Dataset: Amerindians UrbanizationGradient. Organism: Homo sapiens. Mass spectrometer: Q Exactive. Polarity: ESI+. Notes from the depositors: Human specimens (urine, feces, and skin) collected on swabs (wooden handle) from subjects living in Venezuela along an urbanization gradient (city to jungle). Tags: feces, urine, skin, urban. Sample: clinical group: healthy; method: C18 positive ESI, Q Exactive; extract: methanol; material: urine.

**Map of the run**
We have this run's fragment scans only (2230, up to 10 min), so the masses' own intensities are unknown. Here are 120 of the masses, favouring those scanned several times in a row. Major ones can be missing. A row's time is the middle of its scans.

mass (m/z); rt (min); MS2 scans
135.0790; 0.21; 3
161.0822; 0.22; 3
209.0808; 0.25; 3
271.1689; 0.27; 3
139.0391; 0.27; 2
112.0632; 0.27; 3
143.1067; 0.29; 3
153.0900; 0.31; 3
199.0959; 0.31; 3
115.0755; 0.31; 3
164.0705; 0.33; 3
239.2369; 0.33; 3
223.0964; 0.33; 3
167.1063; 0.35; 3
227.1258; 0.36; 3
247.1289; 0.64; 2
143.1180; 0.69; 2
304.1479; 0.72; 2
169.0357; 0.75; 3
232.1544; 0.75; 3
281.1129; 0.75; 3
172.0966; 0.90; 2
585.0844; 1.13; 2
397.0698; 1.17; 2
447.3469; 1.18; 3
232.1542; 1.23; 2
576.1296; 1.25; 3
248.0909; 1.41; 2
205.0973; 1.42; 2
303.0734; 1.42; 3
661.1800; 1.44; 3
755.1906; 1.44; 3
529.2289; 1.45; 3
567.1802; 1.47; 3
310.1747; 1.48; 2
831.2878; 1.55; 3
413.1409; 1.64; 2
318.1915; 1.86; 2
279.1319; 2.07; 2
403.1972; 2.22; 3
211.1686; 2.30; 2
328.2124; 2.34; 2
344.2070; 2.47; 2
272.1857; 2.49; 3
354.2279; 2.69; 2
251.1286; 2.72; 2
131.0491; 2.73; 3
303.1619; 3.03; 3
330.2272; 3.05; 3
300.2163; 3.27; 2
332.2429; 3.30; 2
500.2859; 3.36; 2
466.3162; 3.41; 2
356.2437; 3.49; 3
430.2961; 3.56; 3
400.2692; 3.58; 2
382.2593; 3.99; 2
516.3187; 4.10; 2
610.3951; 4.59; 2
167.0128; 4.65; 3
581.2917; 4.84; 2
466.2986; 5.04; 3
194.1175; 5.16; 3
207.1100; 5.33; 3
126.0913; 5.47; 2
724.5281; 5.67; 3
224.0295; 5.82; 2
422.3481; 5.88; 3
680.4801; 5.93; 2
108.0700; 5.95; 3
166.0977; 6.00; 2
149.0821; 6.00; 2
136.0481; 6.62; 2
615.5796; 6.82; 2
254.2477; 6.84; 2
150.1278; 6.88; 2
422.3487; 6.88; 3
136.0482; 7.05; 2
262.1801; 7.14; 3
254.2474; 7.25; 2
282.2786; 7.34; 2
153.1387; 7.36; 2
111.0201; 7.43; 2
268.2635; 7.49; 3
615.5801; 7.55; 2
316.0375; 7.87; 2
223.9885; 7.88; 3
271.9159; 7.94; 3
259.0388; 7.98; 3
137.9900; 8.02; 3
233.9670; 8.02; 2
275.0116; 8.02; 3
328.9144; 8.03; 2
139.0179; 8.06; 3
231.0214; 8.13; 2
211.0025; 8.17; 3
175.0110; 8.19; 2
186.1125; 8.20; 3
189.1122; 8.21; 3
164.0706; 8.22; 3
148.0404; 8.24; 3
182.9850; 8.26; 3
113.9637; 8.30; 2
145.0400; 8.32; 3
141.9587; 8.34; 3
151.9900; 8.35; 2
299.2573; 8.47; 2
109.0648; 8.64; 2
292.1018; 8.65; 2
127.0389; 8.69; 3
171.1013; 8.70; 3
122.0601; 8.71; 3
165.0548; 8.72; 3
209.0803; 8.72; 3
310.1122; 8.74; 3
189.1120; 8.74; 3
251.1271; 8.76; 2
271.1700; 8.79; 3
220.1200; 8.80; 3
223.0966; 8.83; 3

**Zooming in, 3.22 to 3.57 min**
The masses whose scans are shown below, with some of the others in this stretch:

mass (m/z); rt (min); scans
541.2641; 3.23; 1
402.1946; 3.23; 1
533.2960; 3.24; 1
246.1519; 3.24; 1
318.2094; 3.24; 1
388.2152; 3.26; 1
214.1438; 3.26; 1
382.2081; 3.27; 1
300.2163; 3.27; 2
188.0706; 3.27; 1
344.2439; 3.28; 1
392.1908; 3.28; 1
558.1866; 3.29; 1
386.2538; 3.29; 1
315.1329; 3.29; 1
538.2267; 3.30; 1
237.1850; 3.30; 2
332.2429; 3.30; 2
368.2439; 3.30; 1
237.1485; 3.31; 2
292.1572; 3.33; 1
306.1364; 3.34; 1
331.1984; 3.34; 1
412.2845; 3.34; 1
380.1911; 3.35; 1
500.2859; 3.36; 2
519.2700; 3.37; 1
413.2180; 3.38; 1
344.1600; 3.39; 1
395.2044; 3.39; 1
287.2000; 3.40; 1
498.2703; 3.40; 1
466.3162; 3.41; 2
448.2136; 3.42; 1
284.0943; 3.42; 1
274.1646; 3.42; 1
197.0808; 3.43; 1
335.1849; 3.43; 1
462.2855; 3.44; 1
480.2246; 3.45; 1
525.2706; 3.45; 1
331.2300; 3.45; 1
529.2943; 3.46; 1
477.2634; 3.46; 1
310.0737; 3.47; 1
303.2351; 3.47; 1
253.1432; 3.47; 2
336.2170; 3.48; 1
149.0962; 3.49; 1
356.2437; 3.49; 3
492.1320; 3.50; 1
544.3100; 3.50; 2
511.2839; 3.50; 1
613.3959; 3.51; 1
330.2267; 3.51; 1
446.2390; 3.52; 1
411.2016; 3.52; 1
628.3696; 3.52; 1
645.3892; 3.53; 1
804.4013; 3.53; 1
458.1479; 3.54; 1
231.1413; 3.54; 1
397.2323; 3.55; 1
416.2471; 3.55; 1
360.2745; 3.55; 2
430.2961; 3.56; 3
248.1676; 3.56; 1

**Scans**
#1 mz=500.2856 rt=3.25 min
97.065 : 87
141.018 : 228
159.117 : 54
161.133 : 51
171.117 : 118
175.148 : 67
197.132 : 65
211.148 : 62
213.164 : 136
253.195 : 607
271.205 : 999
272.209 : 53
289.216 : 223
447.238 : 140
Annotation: Tentatively 11-beta-hydroxyandrosterone-3-glucuronide, CC12CC(O)C3C(CCC4CC(OC5OC(C(=O)O)C(O)C(O)C5O)CCC43C)C1CCC2=O or a related isomer (C25H38O9, [M+NH4]+). Estimated probability 0.51.
Ranked candidates for C25H38O9 [M+NH4]+:
- 11-beta-hydroxyandrosterone-3-glucuronide, CC12CC(O)C3C(CCC4CC(OC5OC(C(=O)O)C(O)C(O)C5O)CCC43C)C1CCC2=O, p=0.41
- CC12CCC3C(CCC4CC(OC5OC(C(=O)O)C(O)C(O)C5O)CC(O)C43C)C1CCC2=O, p=0.07
- other, p=0.52
Assigned peaks:
- 97.065 = C6H9O+
- 141.018 = C6H5O4+
- 159.117 = C12H15+
- 161.133 = C12H17+
- 171.117 = C13H15+
- 175.148 = C13H19+
- 197.132 = C15H17+
- 211.148 = C16H19+
- 213.164 = C16H21+
- 253.195 = C19H25+
- 271.205 = C19H27O+
- 289.216 = C19H29O2+
- 447.238 = C25H35O7+ loss of 2 H2O + NH3

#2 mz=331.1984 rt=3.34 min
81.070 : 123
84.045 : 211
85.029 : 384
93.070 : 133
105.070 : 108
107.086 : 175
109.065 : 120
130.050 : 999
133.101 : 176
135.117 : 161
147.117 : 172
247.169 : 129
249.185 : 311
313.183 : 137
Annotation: Fragments with one fitting formula: 147.117 C11H15+, 135.117 C10H15+, 133.101 C10H13+, 130.050 C5H8NO3+, 109.065 C7H9O+, 107.086 C8H11+, 105.070 C8H9+, 93.070 C7H9+, 85.029 C4H5O2+, 84.045 C4H6NO+, 81.070 C6H9+.

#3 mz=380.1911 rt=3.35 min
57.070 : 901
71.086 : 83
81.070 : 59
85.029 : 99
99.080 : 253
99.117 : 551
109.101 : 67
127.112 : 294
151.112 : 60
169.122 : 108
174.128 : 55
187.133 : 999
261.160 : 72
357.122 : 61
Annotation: Best ion formula, uncertain: C16H30NO9+. This scan alone may not settle the call. Estimated probability 0.71.
Ranked candidates for C16H26O9 [M+NH4]+:
- CC(O)CC(=O)OC(C)CC(=O)OC(C)CC(=O)OC(C)CC(=O)O, p=0.48
- other, p=0.52
Assigned peaks:
- 57.070 = C4H9+
- 71.086 = C5H11+
- 81.070 = C6H9+
- 85.029 = C4H5O2+
- 99.080 = C6H11O+
- 99.117 = C7H15+
- 109.101 = C8H13+
- 127.112 = C8H15O+
- 151.112 = C10H15O+
- 169.122 = C10H17O2+
- 174.128 = C12H16N+
- 187.133 = C10H19O3+

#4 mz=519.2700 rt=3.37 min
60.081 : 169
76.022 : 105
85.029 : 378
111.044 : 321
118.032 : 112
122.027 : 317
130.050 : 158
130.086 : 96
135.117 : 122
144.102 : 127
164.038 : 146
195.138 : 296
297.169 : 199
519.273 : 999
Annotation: Fragments with one fitting formula: 135.117 C10H15+, 130.086 C6H12NO2+, 130.050 C5H8NO3+, 85.029 C4H5O2+, 60.081 C3H10N+.

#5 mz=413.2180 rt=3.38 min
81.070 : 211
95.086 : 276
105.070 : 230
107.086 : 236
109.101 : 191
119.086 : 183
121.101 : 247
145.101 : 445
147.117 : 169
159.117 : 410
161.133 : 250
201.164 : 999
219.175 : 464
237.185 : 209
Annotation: C21H33O8+; most likely C21H32O8 as [M+H]+. No structure assigned. Estimated probability 0.75.
Assigned peaks:
- 81.070 = C6H9+
- 95.086 = C7H11+
- 105.070 = C8H9+
- 107.086 = C8H11+
- 109.101 = C8H13+
- 119.086 = C9H11+
- 121.101 = C9H13+
- 145.101 = C11H13+
- 147.117 = C11H15+
- 159.117 = C12H15+
- 161.133 = C12H17+
- 201.164 = C15H21+
- 219.175 = C15H23O+
- 237.185 = C15H25O2+

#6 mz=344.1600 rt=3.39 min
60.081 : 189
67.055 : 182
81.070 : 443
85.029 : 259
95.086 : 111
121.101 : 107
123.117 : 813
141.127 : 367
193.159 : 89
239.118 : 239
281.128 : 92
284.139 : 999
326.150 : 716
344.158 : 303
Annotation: Best ion formula, uncertain: C18H22N3O4+. Estimated probability 0.57.
Assigned peaks:
- 60.081 = C3H10N+
- 67.055 = C5H7+
- 81.070 = C6H9+
- 85.029 = C4H5O2+
- 95.086 = C7H11+
- 121.101 = C9H13+
- 123.117 = C9H15+
- 141.127 = C9H17O+
- 239.118 = C15H15N2O+
- 281.128 = C17H17N2O2+ loss of CH5NO2
- 284.139 = C16H18N3O2+ loss of C2H4O2
- 326.150 = C18H20N3O3+ loss of H2O
- 344.158 = C18H22N3O4+ precursor

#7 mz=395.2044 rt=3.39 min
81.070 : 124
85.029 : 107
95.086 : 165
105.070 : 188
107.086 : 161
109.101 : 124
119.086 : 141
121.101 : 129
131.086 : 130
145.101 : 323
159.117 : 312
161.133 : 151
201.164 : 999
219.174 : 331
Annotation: Best ion formula, uncertain: C21H31O7+. Estimated probability 0.81.
Assigned peaks:
- 81.070 = C6H9+
- 85.029 = C4H5O2+
- 95.086 = C7H11+
- 105.070 = C8H9+
- 107.086 = C8H11+
- 109.101 = C8H13+
- 119.086 = C9H11+
- 121.101 = C9H13+
- 131.086 = C10H11+
- 145.101 = C11H13+
- 159.117 = C12H15+
- 161.133 = C12H17+
- 201.164 = C15H21+
- 219.174 = C15H23O+

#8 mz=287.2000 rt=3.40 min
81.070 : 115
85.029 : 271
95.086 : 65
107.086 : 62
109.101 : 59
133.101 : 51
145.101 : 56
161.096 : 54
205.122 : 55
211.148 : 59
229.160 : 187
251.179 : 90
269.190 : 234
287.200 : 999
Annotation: Best ion formula, uncertain: C19H27O2+. Estimated probability 0.81.
Assigned peaks:
- 81.070 = C6H9+
- 85.029 = C4H5O2+
- 95.086 = C7H11+
- 107.086 = C8H11+
- 109.101 = C8H13+
- 133.101 = C10H13+
- 145.101 = C11H13+
- 161.096 = C11H13O+
- 205.122 = C13H17O2+ loss of C6H10
- 211.148 = C16H19+ loss of C3H8O2
- 229.160 = C16H21O+ loss of C3H6O
- 251.179 = C19H23+ loss of 2 H2O
- 269.190 = C19H25O+ loss of H2O
- 287.200 = C19H27O2+ precursor

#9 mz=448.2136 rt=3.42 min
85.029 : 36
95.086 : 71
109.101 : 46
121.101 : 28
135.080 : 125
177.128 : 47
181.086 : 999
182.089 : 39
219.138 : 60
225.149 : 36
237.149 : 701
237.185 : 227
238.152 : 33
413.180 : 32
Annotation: Fragments with one fitting formula: 95.086 C7H11+. Formula candidates: C24H34NO5S+ 0.14.

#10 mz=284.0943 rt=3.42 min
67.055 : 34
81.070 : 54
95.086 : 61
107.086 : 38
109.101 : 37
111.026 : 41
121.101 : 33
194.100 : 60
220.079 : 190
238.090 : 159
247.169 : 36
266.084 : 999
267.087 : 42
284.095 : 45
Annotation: C13H18NO4S+; most likely C13H17NO4S as [M+H]+. No structure assigned. Estimated probability 0.80.
Assigned peaks:
- 81.070 = C6H9+
- 95.086 = C7H11+
- 111.026 = C6H7S+
- 194.100 = C11H16NS+ loss of C2H2O4
- 220.079 = C12H14NOS+ loss of CH2O2 + H2O
- 238.090 = C12H16NO2S+ loss of CH2O2
- 266.084 = C13H16NO3S+ loss of H2O
- 284.095 = C13H18NO4S+ precursor

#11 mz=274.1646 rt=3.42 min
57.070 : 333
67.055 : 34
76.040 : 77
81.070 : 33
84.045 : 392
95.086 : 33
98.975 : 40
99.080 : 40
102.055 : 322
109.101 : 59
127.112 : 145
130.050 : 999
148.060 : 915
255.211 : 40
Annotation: Level 2: Glu-C8:0 | C13H23NO5 | [M+H]+ | CCCCCCCC(=O)NC(CCC(=O)O)C(=O)O.
Assigned peaks:
- 57.070 = C4H9+ (piece *CCCC)
- 67.055 = C5H7+
- 84.045 = C4H6NO+
- 102.055 = C4H8NO2+
- 109.101 = C8H13+
- 127.112 = C8H15O+ (piece *C(=O)CCCCCCC)
- 130.050 = C5H8NO3+
- 148.060 = C5H10NO4+ (piece *NC(CCC(=O)O)C(=O)O)

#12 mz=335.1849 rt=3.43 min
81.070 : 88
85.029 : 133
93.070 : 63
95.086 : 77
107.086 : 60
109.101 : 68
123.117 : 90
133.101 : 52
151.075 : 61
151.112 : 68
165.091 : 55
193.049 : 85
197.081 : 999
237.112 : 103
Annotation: The ion is C19H27O5+. Estimated probability 1.00.
Assigned peaks:
- 81.070 = C6H9+
- 85.029 = C4H5O2+
- 93.070 = C7H9+
- 95.086 = C7H11+
- 107.086 = C8H11+
- 109.101 = C8H13+
- 123.117 = C9H15+
- 133.101 = C10H13+
- 151.075 = C9H11O2+
- 151.112 = C10H15O+
- 165.091 = C10H13O2+
- 193.049 = C10H9O4+
- 197.081 = C10H13O4+
- 237.112 = C13H17O4+ loss of C6H10O

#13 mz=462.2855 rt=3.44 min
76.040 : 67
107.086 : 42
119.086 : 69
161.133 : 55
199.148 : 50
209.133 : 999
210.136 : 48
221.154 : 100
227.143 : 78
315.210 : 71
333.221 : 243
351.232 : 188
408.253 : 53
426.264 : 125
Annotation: C26H40NO6+; most likely C26H39NO6 as [M+H]+. No structure assigned. Estimated probability 0.80. Likely class: Steroids and steroid derivatives.
Ranked candidates for C26H39NO6 [M+H]+:
- CC(CCC(=O)NCC(=O)O)C1CCC2C3C(O)CC4=CC(=O)CCC4(C)C3CC(O)C12C (in silico), p=0.10
- other, p=0.90
Assigned peaks:
- 76.040 = C2H6NO2+
- 107.086 = C8H11+
- 119.086 = C9H11+
- 161.133 = C12H17+
- 199.148 = C15H19+
- 209.133 = C16H17+
- 221.154 = C14H21O2+
- 227.143 = C16H19O+
- 315.210 = C24H27+
- 333.221 = C24H29O+
- 351.232 = C24H31O2+
- 408.253 = C26H34NO3+ loss of 3 H2O
- 426.264 = C26H36NO4+ loss of 2 H2O

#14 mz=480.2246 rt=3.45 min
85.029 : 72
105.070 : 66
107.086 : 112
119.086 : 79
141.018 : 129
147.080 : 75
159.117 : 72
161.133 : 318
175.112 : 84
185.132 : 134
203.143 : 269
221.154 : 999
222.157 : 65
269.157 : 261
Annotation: Best ion formula, uncertain: C24H34NO9+. This scan alone may not settle the call. Estimated probability 0.72.
Assigned peaks:
- 85.029 = C4H5O2+
- 105.070 = C8H9+
- 107.086 = C8H11+
- 119.086 = C9H11+
- 141.018 = C6H5O4+
- 147.080 = C10H11O+
- 159.117 = C12H15+
- 161.133 = C12H17+
- 175.112 = C12H15O+
- 185.132 = C14H17+
- 203.143 = C14H19O+
- 221.154 = C14H21O2+

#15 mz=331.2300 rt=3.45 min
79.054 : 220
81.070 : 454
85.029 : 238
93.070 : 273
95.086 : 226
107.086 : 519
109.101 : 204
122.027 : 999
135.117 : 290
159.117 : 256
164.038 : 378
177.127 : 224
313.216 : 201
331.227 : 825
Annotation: Best ion formula, uncertain: C17H32NO5+. What was isolated is the M+1 isotope of that ion. Estimated probability 0.88.

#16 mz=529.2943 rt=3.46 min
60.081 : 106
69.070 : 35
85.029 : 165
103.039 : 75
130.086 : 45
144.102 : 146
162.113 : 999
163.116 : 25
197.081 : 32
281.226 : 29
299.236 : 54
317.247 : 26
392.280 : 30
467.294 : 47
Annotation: Fragments with one fitting formula: 162.113 C7H16NO3+, 103.039 C4H7O3+, 85.029 C4H5O2+, 60.081 C3H10N+. Formula candidates: C26H45N2O7S+ 0.45.

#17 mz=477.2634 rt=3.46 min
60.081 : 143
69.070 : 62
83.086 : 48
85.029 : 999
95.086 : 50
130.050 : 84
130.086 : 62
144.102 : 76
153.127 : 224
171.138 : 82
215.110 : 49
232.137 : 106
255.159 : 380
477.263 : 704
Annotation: C22H41N2O7S+; most likely C22H40N2O7S as [M+H]+. No structure assigned. Estimated probability 0.85.
Ranked candidates for C22H40N2O7S [M+H]+:
- CCCCCCCC(CC(=O)OC(CC(=O)[O-])C[N+](C)(C)C)SCC(NC(C)=O)C(=O)O (in silico), p=0.13
- other, p=0.87
Assigned peaks:
- 60.081 = C3H10N+
- 69.070 = C5H9+
- 83.086 = C6H11+
- 85.029 = C4H5O2+
- 95.086 = C7H11+
- 130.050 = C5H8NO3+
- 130.086 = C6H12NO2+
- 144.102 = C7H14NO2+
- 153.127 = C10H17O+
- 171.138 = C10H19O2+
- 215.110 = C11H19O2S+
- 232.137 = C11H22NO2S+
- 255.159 = C14H23O4+
- 477.263 = C22H41N2O7S+ precursor

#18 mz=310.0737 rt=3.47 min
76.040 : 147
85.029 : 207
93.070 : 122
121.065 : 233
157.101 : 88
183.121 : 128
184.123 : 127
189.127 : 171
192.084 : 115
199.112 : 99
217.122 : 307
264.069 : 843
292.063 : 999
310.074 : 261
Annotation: Best ion formula, uncertain: C14H16NO5S+. Estimated probability 0.64.
Assigned peaks:
- 76.040 = C2H6NO2+
- 85.029 = C4H5O2+
- 93.070 = C7H9+
- 121.065 = C8H9O+
- 157.101 = C12H13+
- 192.084 = C11H14NS+
- 264.069 = C13H14NO3S+ loss of CH2O2
- 292.063 = C14H14NO4S+ loss of H2O
- 310.074 = C14H16NO5S+ precursor

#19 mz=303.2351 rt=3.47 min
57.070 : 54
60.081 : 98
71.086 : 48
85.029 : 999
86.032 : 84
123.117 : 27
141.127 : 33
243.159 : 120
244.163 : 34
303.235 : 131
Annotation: Fragments with one fitting formula: 85.029 C4H5O2+, 60.081 C3H10N+, 57.070 C4H9+. Formula candidates: C17H35O2S+ 0.38.

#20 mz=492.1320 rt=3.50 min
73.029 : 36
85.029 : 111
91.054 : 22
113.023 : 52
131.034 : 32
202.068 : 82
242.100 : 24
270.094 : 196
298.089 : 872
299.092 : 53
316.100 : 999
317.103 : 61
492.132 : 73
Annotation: Losses from the precursor: C6H8O6 to 316.100. Formula candidates: C23H26NO9S+ 0.71. If C23H26NO9S+: assigned product ions: 316.100 C17H18NO3S+, 298.089 C17H16NO2S+, 270.094 C16H16NOS+, 202.068 C12H12NS+, 113.023 C5H5O3+, 85.029 C4H5O2+.

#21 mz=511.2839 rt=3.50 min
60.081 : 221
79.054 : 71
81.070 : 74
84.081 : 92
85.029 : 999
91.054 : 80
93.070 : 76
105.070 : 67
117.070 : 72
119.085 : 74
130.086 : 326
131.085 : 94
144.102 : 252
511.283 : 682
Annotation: Fragments with one fitting formula: 131.085 C10H11+, 119.085 C9H11+, 117.070 C9H9+, 105.070 C8H9+, 93.070 C7H9+, 91.054 C7H7+, 85.029 C4H5O2+, 84.081 C5H10N+, 81.070 C6H9+, 79.054 C6H7+, 60.081 C3H10N+. Formula candidates: C26H43N2O6S+ 0.38.

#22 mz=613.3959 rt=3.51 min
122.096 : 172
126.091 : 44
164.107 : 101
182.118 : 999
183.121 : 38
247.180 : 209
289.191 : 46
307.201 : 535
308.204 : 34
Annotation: The ion at 307.201 would be the monomer if this is a proton-bound dimer. Fragments with one fitting formula: 164.107 C10H14NO+, 122.096 C8H12N+. Formula candidates: C34H53N4O6+ 0.09.

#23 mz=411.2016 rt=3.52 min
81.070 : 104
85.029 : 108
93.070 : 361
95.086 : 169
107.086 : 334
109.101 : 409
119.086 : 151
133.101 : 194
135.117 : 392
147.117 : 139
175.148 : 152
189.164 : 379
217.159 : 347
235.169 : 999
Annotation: Best ion formula, uncertain: C21H31O8+. This scan alone may not settle the call. Estimated probability 0.79.
Assigned peaks:
- 81.070 = C6H9+
- 85.029 = C4H5O2+
- 93.070 = C7H9+
- 95.086 = C7H11+
- 107.086 = C8H11+
- 109.101 = C8H13+
- 119.086 = C9H11+
- 133.101 = C10H13+
- 135.117 = C10H15+
- 147.117 = C11H15+
- 175.148 = C13H19+
- 189.164 = C14H21+
- 217.159 = C15H21O+
- 235.169 = C15H23O2+

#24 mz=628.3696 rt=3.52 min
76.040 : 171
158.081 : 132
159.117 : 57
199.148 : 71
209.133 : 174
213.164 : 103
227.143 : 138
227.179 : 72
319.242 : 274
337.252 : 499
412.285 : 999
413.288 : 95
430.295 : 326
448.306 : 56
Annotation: C32H54NO11+; most likely C32H53NO11 as [M+H]+. No structure assigned. Estimated probability 0.97.
Ranked candidates for C32H53NO11 [M+H]+:
- CC(CCC(=O)NCC(=O)O)C1CCC2C3C(O)CC4CC(OC5OC(CO)C(O)C(O)C5O)CCC4(C)C3CC(O)C12C (in silico), p=0.08
- CC(CCC(=O)NCC(=O)O)C1CCC2C3C(O)CC4CC(O)CCC4(C)C3CC(OC3OC(CO)C(O)C(O)C3O)C12C (in silico), p=0.03
- other, p=0.89
Assigned peaks:
- 76.040 = C2H6NO2+
- 158.081 = C7H12NO3+
- 159.117 = C12H15+
- 199.148 = C15H19+
- 209.133 = C16H17+
- 213.164 = C16H21+
- 227.143 = C16H19O+
- 227.179 = C17H23+
- 319.242 = C24H31+
- 337.252 = C24H33O+
- 430.295 = C26H40NO4+
- 448.306 = C26H42NO5+

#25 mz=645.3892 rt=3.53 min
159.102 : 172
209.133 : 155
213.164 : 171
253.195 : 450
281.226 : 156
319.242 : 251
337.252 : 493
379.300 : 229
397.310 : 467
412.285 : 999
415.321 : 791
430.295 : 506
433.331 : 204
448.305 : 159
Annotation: Fragments with one fitting formula: 159.102 C8H15O3+.

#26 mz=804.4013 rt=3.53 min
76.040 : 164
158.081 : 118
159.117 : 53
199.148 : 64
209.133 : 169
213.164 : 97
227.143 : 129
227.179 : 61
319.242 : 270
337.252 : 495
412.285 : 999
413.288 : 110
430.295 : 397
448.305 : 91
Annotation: C38H62NO17+; most likely C38H61NO17 as [M+H]+. No structure assigned. Estimated probability 0.92.
Assigned peaks:
- 76.040 = C2H6NO2+
- 158.081 = C7H12NO3+
- 159.117 = C12H15+
- 199.148 = C15H19+
- 209.133 = C16H17+
- 213.164 = C16H21+
- 227.143 = C16H19O+
- 227.179 = C17H23+
- 319.242 = C24H31+
- 337.252 = C24H33O+
- 412.285 = C26H38NO3+
- 430.295 = C26H40NO4+
- 448.305 = C26H42NO5+

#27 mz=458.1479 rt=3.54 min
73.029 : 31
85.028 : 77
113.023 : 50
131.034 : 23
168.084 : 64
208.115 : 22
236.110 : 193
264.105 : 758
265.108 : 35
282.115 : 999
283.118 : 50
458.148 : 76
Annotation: Losses from the precursor: C6H8O6 to 282.115. Formula candidates: C20H28NO9S+ 0.84. If C20H28NO9S+: fragment formulas: 282.115 C14H20NO3S+, 264.105 C14H18NO2S+, 236.110 C13H18NOS+, 168.084 C9H14NS+, 113.023 C5H5O3+, 85.028 C4H5O2+.

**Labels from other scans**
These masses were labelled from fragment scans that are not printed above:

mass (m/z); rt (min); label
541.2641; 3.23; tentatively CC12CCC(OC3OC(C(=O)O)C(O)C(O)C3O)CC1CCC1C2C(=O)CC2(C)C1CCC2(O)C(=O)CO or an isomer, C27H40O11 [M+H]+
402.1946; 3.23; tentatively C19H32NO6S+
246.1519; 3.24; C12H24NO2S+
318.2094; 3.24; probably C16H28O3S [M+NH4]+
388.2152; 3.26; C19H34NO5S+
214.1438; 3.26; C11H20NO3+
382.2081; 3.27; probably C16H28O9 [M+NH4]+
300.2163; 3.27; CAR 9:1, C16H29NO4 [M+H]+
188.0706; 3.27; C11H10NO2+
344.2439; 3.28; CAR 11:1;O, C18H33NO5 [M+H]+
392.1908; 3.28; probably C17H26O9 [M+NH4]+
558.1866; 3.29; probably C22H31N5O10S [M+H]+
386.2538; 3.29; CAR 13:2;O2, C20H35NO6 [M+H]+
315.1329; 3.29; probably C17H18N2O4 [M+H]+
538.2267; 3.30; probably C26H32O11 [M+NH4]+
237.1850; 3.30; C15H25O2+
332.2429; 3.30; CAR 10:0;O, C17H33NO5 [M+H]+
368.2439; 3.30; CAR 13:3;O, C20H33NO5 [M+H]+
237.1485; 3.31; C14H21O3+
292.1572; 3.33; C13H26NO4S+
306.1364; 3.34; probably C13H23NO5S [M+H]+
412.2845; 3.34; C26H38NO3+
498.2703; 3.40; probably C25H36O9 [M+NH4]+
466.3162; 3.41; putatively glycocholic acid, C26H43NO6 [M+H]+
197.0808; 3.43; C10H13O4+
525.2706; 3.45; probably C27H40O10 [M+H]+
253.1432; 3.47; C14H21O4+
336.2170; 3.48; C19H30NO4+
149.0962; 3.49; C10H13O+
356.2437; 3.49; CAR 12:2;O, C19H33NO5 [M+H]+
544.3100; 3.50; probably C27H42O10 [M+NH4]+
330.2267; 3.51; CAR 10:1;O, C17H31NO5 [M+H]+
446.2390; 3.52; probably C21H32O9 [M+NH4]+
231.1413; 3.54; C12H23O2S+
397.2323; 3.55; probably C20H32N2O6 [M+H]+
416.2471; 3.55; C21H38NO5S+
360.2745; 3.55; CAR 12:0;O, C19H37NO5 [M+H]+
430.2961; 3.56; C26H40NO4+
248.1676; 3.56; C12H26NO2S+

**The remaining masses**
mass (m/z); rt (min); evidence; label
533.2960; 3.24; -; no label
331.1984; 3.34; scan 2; no label
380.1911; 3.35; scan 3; tentatively C16H30NO9+
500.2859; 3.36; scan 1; tentatively 11-beta-hydroxyandrosterone-3-glucuronide or an isomer, C25H38O9 [M+NH4]+
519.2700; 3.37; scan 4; no label
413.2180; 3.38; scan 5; probably C21H32O8 [M+H]+
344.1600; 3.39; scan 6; tentatively C18H22N3O4+
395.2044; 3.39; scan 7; tentatively C21H31O7+
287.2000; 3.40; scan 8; tentatively C19H27O2+
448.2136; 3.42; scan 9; no label
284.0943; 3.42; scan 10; probably C13H17NO4S [M+H]+
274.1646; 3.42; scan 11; putatively Glu-C8:0, C13H23NO5 [M+H]+
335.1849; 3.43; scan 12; C19H27O5+
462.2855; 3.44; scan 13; probably C26H39NO6 [M+H]+
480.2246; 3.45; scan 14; tentatively C24H34NO9+
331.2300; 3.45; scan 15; perhaps an isotope peak of C17H32NO5+
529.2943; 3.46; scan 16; no label
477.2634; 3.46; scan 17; probably C22H40N2O7S [M+H]+
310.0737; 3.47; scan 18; tentatively C14H16NO5S+
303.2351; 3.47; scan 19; no label
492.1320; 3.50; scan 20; no label
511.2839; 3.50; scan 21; no label
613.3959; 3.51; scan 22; no label
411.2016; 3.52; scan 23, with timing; probably [M+H-H2O]+ of the molecule that gives 446.2390 (C21H32O9)
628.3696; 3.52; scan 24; probably C32H53NO11 [M+H]+
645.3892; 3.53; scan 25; no label
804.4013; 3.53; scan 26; probably C38H61NO17 [M+H]+
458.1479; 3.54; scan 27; no label

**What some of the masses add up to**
- At 3.52 min, 2 masses probably come from one molecule, C21H32O9: 446.2390 [M+NH4]+ and 411.2016 [M+H-H2O]+.